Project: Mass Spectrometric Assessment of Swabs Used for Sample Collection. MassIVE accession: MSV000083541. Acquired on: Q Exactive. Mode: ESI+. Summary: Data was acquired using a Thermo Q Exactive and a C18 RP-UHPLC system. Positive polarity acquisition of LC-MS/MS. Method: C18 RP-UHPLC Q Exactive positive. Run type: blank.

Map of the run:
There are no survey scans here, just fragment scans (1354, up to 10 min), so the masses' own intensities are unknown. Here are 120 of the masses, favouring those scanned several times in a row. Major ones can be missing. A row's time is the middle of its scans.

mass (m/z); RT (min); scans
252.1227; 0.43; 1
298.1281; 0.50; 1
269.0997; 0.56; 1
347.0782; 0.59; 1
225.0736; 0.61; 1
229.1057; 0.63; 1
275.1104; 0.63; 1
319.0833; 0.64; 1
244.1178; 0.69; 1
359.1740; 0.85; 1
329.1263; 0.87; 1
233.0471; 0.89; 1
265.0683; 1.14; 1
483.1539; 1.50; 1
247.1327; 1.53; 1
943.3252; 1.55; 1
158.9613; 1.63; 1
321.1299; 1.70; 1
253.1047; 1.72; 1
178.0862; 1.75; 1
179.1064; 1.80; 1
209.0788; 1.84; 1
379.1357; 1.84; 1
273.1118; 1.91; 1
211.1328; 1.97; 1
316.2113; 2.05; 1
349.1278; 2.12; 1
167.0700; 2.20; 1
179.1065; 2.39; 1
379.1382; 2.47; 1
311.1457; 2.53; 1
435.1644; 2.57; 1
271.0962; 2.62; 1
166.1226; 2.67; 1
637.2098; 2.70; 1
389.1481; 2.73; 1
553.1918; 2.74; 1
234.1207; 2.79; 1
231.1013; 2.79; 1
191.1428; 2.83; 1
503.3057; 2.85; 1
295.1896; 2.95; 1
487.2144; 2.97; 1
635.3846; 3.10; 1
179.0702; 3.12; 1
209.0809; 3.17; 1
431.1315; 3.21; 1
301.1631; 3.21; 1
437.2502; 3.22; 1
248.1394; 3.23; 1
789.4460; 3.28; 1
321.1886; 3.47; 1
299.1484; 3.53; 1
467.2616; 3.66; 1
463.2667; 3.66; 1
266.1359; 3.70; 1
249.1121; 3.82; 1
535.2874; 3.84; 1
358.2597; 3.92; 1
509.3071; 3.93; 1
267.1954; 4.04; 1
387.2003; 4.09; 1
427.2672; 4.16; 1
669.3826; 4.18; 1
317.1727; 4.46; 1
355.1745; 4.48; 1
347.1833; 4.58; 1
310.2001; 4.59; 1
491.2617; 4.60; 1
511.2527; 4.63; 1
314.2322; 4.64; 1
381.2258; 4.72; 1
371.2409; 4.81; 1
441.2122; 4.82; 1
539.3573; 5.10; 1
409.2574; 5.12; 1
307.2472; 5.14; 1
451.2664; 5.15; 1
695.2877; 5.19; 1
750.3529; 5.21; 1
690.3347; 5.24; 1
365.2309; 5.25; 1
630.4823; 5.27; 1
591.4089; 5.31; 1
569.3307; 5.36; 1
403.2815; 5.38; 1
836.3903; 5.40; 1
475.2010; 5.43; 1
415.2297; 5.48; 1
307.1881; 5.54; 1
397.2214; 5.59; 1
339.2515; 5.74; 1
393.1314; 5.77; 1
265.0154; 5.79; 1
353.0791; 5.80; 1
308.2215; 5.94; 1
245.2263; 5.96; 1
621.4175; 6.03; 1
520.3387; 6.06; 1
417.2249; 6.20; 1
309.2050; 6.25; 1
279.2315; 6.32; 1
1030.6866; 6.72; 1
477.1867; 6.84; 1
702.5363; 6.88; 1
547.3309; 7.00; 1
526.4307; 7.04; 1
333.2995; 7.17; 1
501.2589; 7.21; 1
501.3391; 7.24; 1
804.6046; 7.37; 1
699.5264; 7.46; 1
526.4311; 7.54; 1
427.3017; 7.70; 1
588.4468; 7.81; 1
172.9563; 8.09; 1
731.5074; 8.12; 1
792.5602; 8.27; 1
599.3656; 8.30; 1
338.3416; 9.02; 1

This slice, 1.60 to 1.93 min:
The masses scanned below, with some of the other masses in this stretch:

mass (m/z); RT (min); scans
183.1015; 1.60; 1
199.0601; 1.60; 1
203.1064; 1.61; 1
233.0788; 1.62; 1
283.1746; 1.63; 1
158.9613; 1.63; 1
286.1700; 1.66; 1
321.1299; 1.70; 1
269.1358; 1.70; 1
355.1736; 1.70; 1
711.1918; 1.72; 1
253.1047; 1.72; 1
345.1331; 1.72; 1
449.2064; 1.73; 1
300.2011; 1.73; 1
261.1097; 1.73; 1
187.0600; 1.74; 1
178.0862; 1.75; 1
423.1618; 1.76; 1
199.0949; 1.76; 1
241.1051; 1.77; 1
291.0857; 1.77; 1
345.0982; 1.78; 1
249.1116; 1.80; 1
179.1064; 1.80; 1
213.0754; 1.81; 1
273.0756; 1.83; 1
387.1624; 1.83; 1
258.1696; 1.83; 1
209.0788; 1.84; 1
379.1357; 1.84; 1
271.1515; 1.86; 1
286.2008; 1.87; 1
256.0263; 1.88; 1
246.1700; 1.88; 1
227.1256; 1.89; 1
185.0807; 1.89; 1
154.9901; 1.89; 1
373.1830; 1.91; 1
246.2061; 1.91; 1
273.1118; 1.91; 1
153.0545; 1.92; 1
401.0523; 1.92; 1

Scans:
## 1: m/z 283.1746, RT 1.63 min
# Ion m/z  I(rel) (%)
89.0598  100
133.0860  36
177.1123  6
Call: Level 2: Hexaethylene glycol | C12H26O7 | [M+H]+ | OCCOCCOCCOCCOCCOCCO

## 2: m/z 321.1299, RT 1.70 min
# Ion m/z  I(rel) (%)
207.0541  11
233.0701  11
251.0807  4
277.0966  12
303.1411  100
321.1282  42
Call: Appears at about the same time as scan 1, and together they fit one molecule, C12H26O7, as [M+H]+ there and [M+K]+ here. The ion is then C12H26KO7+.

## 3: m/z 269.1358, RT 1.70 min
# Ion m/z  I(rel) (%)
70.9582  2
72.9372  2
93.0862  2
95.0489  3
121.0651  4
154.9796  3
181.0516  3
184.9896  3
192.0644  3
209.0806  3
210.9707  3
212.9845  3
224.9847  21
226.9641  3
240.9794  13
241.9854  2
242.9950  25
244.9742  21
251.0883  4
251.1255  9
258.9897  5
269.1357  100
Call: Precursor loses H2O to 251.1255. Best ion formula, uncertain: C12H22NaO5+.

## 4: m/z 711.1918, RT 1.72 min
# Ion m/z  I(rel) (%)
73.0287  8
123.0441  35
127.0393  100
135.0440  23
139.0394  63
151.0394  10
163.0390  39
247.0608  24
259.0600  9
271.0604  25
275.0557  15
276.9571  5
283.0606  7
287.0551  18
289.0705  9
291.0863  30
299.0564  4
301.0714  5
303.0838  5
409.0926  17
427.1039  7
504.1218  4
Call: Fragment formulas: 163.0390 C9H7O3+, 139.0394 C7H7O3+, 127.0393 C6H7O3+, 123.0441 C7H7O2+. Likely formula C35H34O16 ([M+H]+, ion C35H35O16+). (p = 0.96). Likely class: Flavonoids.
Ranked candidates for C35H34O16 [M+H]+:
  Oc1cc(O)c2c(c1)OC(c1ccc(O)c(O)c1)C(OC1OCC(O)C(O)C1O)C2c1c(O)cc(O)c2c1OC(c1ccc(O)c(O)c1)C(O)C2 (in silico), p=0.16
  Oc1cc(O)c2c(c1)OC(c1ccc(O)c(O)c1)C(O)C2c1c(OC2OCC(O)C(O)C2O)cc(O)c2c1OC(c1ccc(O)c(O)c1)C(O)C2, p=0.06
  other, p=0.78

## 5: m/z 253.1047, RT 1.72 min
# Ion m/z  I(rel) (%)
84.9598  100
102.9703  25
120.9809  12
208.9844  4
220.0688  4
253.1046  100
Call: Likely inorganic or metal-containing ion. (p = 0.80)

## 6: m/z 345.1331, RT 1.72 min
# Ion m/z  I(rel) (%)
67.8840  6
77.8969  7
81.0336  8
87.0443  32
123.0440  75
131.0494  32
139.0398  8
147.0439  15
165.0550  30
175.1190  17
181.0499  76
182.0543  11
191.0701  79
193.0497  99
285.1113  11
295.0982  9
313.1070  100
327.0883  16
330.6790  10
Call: Formula only (level 4): C19H20O6, [M+H]+.

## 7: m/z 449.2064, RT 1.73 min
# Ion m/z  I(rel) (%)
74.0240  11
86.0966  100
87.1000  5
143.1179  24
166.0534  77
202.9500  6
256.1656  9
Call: Likely formula C18H32N4O7S ([M+H]+, ion C18H33N4O7S+). (p = 0.97). Likely class: Polypeptides.
Ranked candidates for C18H32N4O7S [M+H]+:
  CC(=O)NC(C)C(=O)NCC(=O)NC(CC(C)C)C(=O)NC(CCS(C)=O)C(=O)O (in silico), p=0.06
  CCC(C)C(NC(=O)CNC(=O)C(C)NC(C)=O)C(=O)NC(CCS(C)=O)C(=O)O (in silico), p=0.04
  other, p=0.90

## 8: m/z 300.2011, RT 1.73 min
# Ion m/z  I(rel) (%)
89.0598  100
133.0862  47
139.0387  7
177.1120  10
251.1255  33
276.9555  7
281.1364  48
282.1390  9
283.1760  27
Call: Precursor loses NH3 to 283.1760. [M+NH4]+ of C12H26O7, probably Hexaethylene glycol, OCCOCCOCCOCCOCCOCCO. (p = 0.89). Likely class: Organooxygen compounds.
Ranked candidates for C12H26O7 [M+NH4]+:
  Hexaethylene glycol, OCCOCCOCCOCCOCCOCCO, p=0.89
  other, p=0.11

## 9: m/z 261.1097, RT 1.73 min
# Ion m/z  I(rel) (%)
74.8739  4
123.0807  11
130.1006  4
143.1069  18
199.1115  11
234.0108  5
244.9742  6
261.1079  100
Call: Low-mass fragments fit 143.1069 C8H15O2+, 123.0807 C8H11O+.

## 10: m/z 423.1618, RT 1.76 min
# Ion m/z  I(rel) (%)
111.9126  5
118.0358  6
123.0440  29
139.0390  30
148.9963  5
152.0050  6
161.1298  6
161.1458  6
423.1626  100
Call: Low-mass fragments fit 139.0390 C7H7O3+, 123.0440 C7H7O2+.

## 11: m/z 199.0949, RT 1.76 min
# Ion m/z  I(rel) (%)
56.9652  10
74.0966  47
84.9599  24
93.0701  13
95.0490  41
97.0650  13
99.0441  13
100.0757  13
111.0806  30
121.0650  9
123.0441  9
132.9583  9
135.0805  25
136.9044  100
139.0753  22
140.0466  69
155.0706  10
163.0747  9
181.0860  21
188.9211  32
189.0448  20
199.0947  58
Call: Low-mass fragments fit 135.0805 C9H11O+, 111.0806 C7H11O+, 97.0650 C6H9O+, 95.0490 C6H7O+, 93.0701 C7H9+.

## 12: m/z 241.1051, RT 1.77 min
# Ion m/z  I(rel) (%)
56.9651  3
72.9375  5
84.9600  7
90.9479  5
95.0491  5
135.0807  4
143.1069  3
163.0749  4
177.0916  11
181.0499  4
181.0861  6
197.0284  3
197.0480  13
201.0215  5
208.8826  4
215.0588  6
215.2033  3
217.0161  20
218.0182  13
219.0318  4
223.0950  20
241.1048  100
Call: Precursor loses H2O to 223.0950. Low-mass fragments fit 143.1069 C8H15O2+, 95.0491 C6H7O+.

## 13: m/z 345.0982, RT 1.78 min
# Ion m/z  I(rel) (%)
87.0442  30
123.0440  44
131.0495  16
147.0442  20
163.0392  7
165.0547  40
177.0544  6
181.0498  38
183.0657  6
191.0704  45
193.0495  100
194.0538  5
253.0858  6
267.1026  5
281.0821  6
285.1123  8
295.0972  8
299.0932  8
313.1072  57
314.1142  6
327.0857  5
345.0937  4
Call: Low-mass fragments fit 123.0440 C7H7O2+, 87.0442 C4H7O2+.

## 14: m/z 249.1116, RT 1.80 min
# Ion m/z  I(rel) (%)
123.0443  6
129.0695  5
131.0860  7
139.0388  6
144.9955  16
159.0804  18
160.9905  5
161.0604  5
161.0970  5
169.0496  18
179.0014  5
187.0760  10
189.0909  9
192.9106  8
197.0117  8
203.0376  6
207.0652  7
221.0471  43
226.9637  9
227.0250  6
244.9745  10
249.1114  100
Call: Precursor loses C3H6 to 207.0652, C2H4O2 to 189.0909. Assigned product ions: 189.0909 C12H13O2+, 187.0760 C12H11O2+, 169.0496 C8H9O4+, 159.0804 C11H11O+. Best ion formula, uncertain: C14H17O4+.

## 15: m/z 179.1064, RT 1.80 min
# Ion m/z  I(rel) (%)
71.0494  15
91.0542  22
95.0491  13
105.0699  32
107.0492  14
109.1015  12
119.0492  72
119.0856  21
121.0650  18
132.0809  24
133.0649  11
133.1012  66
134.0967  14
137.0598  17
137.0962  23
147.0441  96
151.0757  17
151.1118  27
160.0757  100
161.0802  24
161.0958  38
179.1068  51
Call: Precursor loses H2O to 161.0958, CO to 151.1118, C2H2O to 137.0962, CH2O2 to 133.1012. Ion formula C11H15O2+; adduct and structure open. (p = 0.99)

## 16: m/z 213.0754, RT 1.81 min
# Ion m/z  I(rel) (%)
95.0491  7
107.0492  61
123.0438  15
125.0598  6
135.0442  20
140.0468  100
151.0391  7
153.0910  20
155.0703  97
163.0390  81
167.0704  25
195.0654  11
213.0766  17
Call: Precursor loses H2O to 195.0654, CH2O2 to 167.0704. [M+H]+ of C10H12O5, probably Danielone, COc1cc(C(=O)CO)cc(OC)c1O. (p = 0.74). Likely class: Organooxygen compounds.
Ranked candidates for C10H12O5 [M+H]+:
  Danielone, COc1cc(C(=O)CO)cc(OC)c1O, p=0.74
  other, p=0.26

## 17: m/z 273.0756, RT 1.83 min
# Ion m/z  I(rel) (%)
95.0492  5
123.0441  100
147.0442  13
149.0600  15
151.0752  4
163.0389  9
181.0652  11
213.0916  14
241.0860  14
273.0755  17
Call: Fragments: 149.0600 C9H9O2+, 123.0441 C7H7O2+. Ion formula C15H13O5+; adduct and structure open. (p = 1.00).
Ranked candidates:
  3-Hydroxyphloretin, O=C(CCc1ccc(O)c(O)c1)c1c(O)cc(O)cc1O as [M+H-H2O]+, p=0.08
  Oc1ccc2c(c1)OCC1c3c(O)cc(O)cc3OC21 as [M+H]+ (in silico), p=0.04
  3,4,9-Trihydroxypterocarpan, Oc1ccc2c(c1)OC1c3ccc(O)c(O)c3OCC21 as [M+H]+, p=0.03
  other, p=0.85

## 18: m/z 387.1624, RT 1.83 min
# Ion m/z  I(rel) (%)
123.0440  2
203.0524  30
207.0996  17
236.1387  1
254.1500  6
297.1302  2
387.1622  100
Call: Likely formula C16H28O9 ([M+Na]+, ion C16H28NaO9+). (p = 0.96)

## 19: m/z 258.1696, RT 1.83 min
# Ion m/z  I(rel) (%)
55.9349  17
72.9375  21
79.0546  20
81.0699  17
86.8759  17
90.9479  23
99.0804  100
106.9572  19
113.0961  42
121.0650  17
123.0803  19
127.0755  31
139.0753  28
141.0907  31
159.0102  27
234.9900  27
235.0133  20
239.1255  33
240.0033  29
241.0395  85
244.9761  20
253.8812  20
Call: Best ion formula, uncertain: C13H24NO4+.

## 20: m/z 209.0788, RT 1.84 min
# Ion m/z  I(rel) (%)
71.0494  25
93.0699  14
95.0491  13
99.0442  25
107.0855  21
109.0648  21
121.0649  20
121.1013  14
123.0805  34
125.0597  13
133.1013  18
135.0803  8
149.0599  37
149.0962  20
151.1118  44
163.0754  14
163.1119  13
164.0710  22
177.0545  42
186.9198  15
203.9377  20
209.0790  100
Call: Low-mass fragments fit 123.0805 C8H11O+, 109.0648 C7H9O+, 107.0855 C8H11+, 99.0442 C5H7O2+, 71.0494 C4H7O+.

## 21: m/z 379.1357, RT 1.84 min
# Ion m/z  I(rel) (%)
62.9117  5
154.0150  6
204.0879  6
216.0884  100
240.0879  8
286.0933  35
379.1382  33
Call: Likely formula C15H18N6O6 ([M+H]+, ion C15H19N6O6+). (p = 0.88).
Ranked candidates for C15H18N6O6 [M+H]+:
  COC(=O)NC(C(=O)O)C(O)Cc1c(C)nc2n(C)c3nc[nH]c3c(=O)n12 (in silico), p=0.22
  other, p=0.78

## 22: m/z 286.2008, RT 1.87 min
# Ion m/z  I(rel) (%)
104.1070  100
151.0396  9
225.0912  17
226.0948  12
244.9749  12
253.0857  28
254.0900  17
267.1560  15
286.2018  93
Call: Peaks explained: 151.0396 C8H7O3+, 104.1070 C5H14NO+. Best ion formula, uncertain: C15H28NO4+.

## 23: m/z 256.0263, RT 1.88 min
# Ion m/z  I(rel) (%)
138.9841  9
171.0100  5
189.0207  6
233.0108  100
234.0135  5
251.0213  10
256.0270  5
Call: Probably not a sample metabolite as such: iron adduct ion, FeC9H14NO4+. (p = 0.76)

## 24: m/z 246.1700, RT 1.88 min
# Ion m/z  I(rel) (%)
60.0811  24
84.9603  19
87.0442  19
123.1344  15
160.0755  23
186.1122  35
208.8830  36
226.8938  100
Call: Best ion formula, uncertain: C12H24NO4+.

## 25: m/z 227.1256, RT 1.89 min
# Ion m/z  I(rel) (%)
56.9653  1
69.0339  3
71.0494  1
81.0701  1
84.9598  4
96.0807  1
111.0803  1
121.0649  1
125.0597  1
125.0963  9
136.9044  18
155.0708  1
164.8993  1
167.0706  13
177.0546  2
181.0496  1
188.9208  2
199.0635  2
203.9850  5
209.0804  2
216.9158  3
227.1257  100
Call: Low-mass fragments fit 167.0706 C9H11O3+, 155.0708 C8H11O3+, 96.0807 C6H10N+, 71.0494 C4H7O+.

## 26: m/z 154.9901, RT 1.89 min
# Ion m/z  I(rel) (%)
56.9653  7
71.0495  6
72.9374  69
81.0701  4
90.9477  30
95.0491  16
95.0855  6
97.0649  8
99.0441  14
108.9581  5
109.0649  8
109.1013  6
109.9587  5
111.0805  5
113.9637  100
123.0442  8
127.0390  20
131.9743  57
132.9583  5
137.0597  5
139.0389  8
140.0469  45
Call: Probably not a sample metabolite as such: iron adduct ion, FeC4H7N2O+. (p = 0.96)

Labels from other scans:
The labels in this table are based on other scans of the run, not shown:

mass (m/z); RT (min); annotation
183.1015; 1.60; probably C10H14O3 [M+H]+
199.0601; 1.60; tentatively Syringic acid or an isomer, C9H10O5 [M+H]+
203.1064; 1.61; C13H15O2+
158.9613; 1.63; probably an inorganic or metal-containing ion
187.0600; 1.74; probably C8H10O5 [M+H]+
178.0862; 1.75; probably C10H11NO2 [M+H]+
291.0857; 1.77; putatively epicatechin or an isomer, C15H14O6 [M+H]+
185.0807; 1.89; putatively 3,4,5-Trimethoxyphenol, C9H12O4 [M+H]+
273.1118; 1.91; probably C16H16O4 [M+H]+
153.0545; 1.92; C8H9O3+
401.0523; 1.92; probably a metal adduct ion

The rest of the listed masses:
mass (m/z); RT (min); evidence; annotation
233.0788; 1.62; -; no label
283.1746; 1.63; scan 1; putatively Hexaethylene glycol, C12H26O7 [M+H]+, usually a lab contaminant
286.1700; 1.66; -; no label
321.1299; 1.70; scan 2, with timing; probably [M+K]+ of the molecule that gives 283.1746 (putatively Hexaethylene glycol), usually a lab contaminant
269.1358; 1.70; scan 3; tentatively C12H22NaO5+
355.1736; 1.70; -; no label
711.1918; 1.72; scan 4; probably C35H34O16 [M+H]+
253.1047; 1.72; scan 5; probably an inorganic or metal-containing ion
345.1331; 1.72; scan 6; probably C19H20O6 [M+H]+
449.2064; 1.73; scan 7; probably C18H32N4O7S [M+H]+
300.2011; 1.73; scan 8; likely Hexaethylene glycol, C12H26O7 [M+NH4]+, usually a lab contaminant
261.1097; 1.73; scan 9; no label
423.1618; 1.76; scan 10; no label
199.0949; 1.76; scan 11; no label
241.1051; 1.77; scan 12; no label
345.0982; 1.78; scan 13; no label
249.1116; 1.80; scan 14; tentatively C14H17O4+
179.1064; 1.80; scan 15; C11H15O2+
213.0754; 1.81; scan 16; likely Danielone, C10H12O5 [M+H]+
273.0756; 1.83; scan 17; C15H13O5+
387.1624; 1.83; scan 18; probably C16H28O9 [M+Na]+
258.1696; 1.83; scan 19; tentatively C13H24NO4+
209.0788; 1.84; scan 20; no label
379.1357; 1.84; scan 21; probably C15H18N6O6 [M+H]+
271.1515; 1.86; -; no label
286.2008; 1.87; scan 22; tentatively C15H28NO4+
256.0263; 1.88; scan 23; probably an iron adduct ion
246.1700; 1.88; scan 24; tentatively C12H24NO4+
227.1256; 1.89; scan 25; no label
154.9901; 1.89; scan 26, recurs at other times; probably an iron adduct ion (perhaps background, or a peak's tail)
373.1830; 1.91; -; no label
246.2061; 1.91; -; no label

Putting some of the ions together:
- At 1.63 min, 2 masses probably come from one molecule, putatively Hexaethylene glycol (C12H26O7), usually a lab contaminant: 283.1746 [M+H]+ and 321.1299 [M+K]+.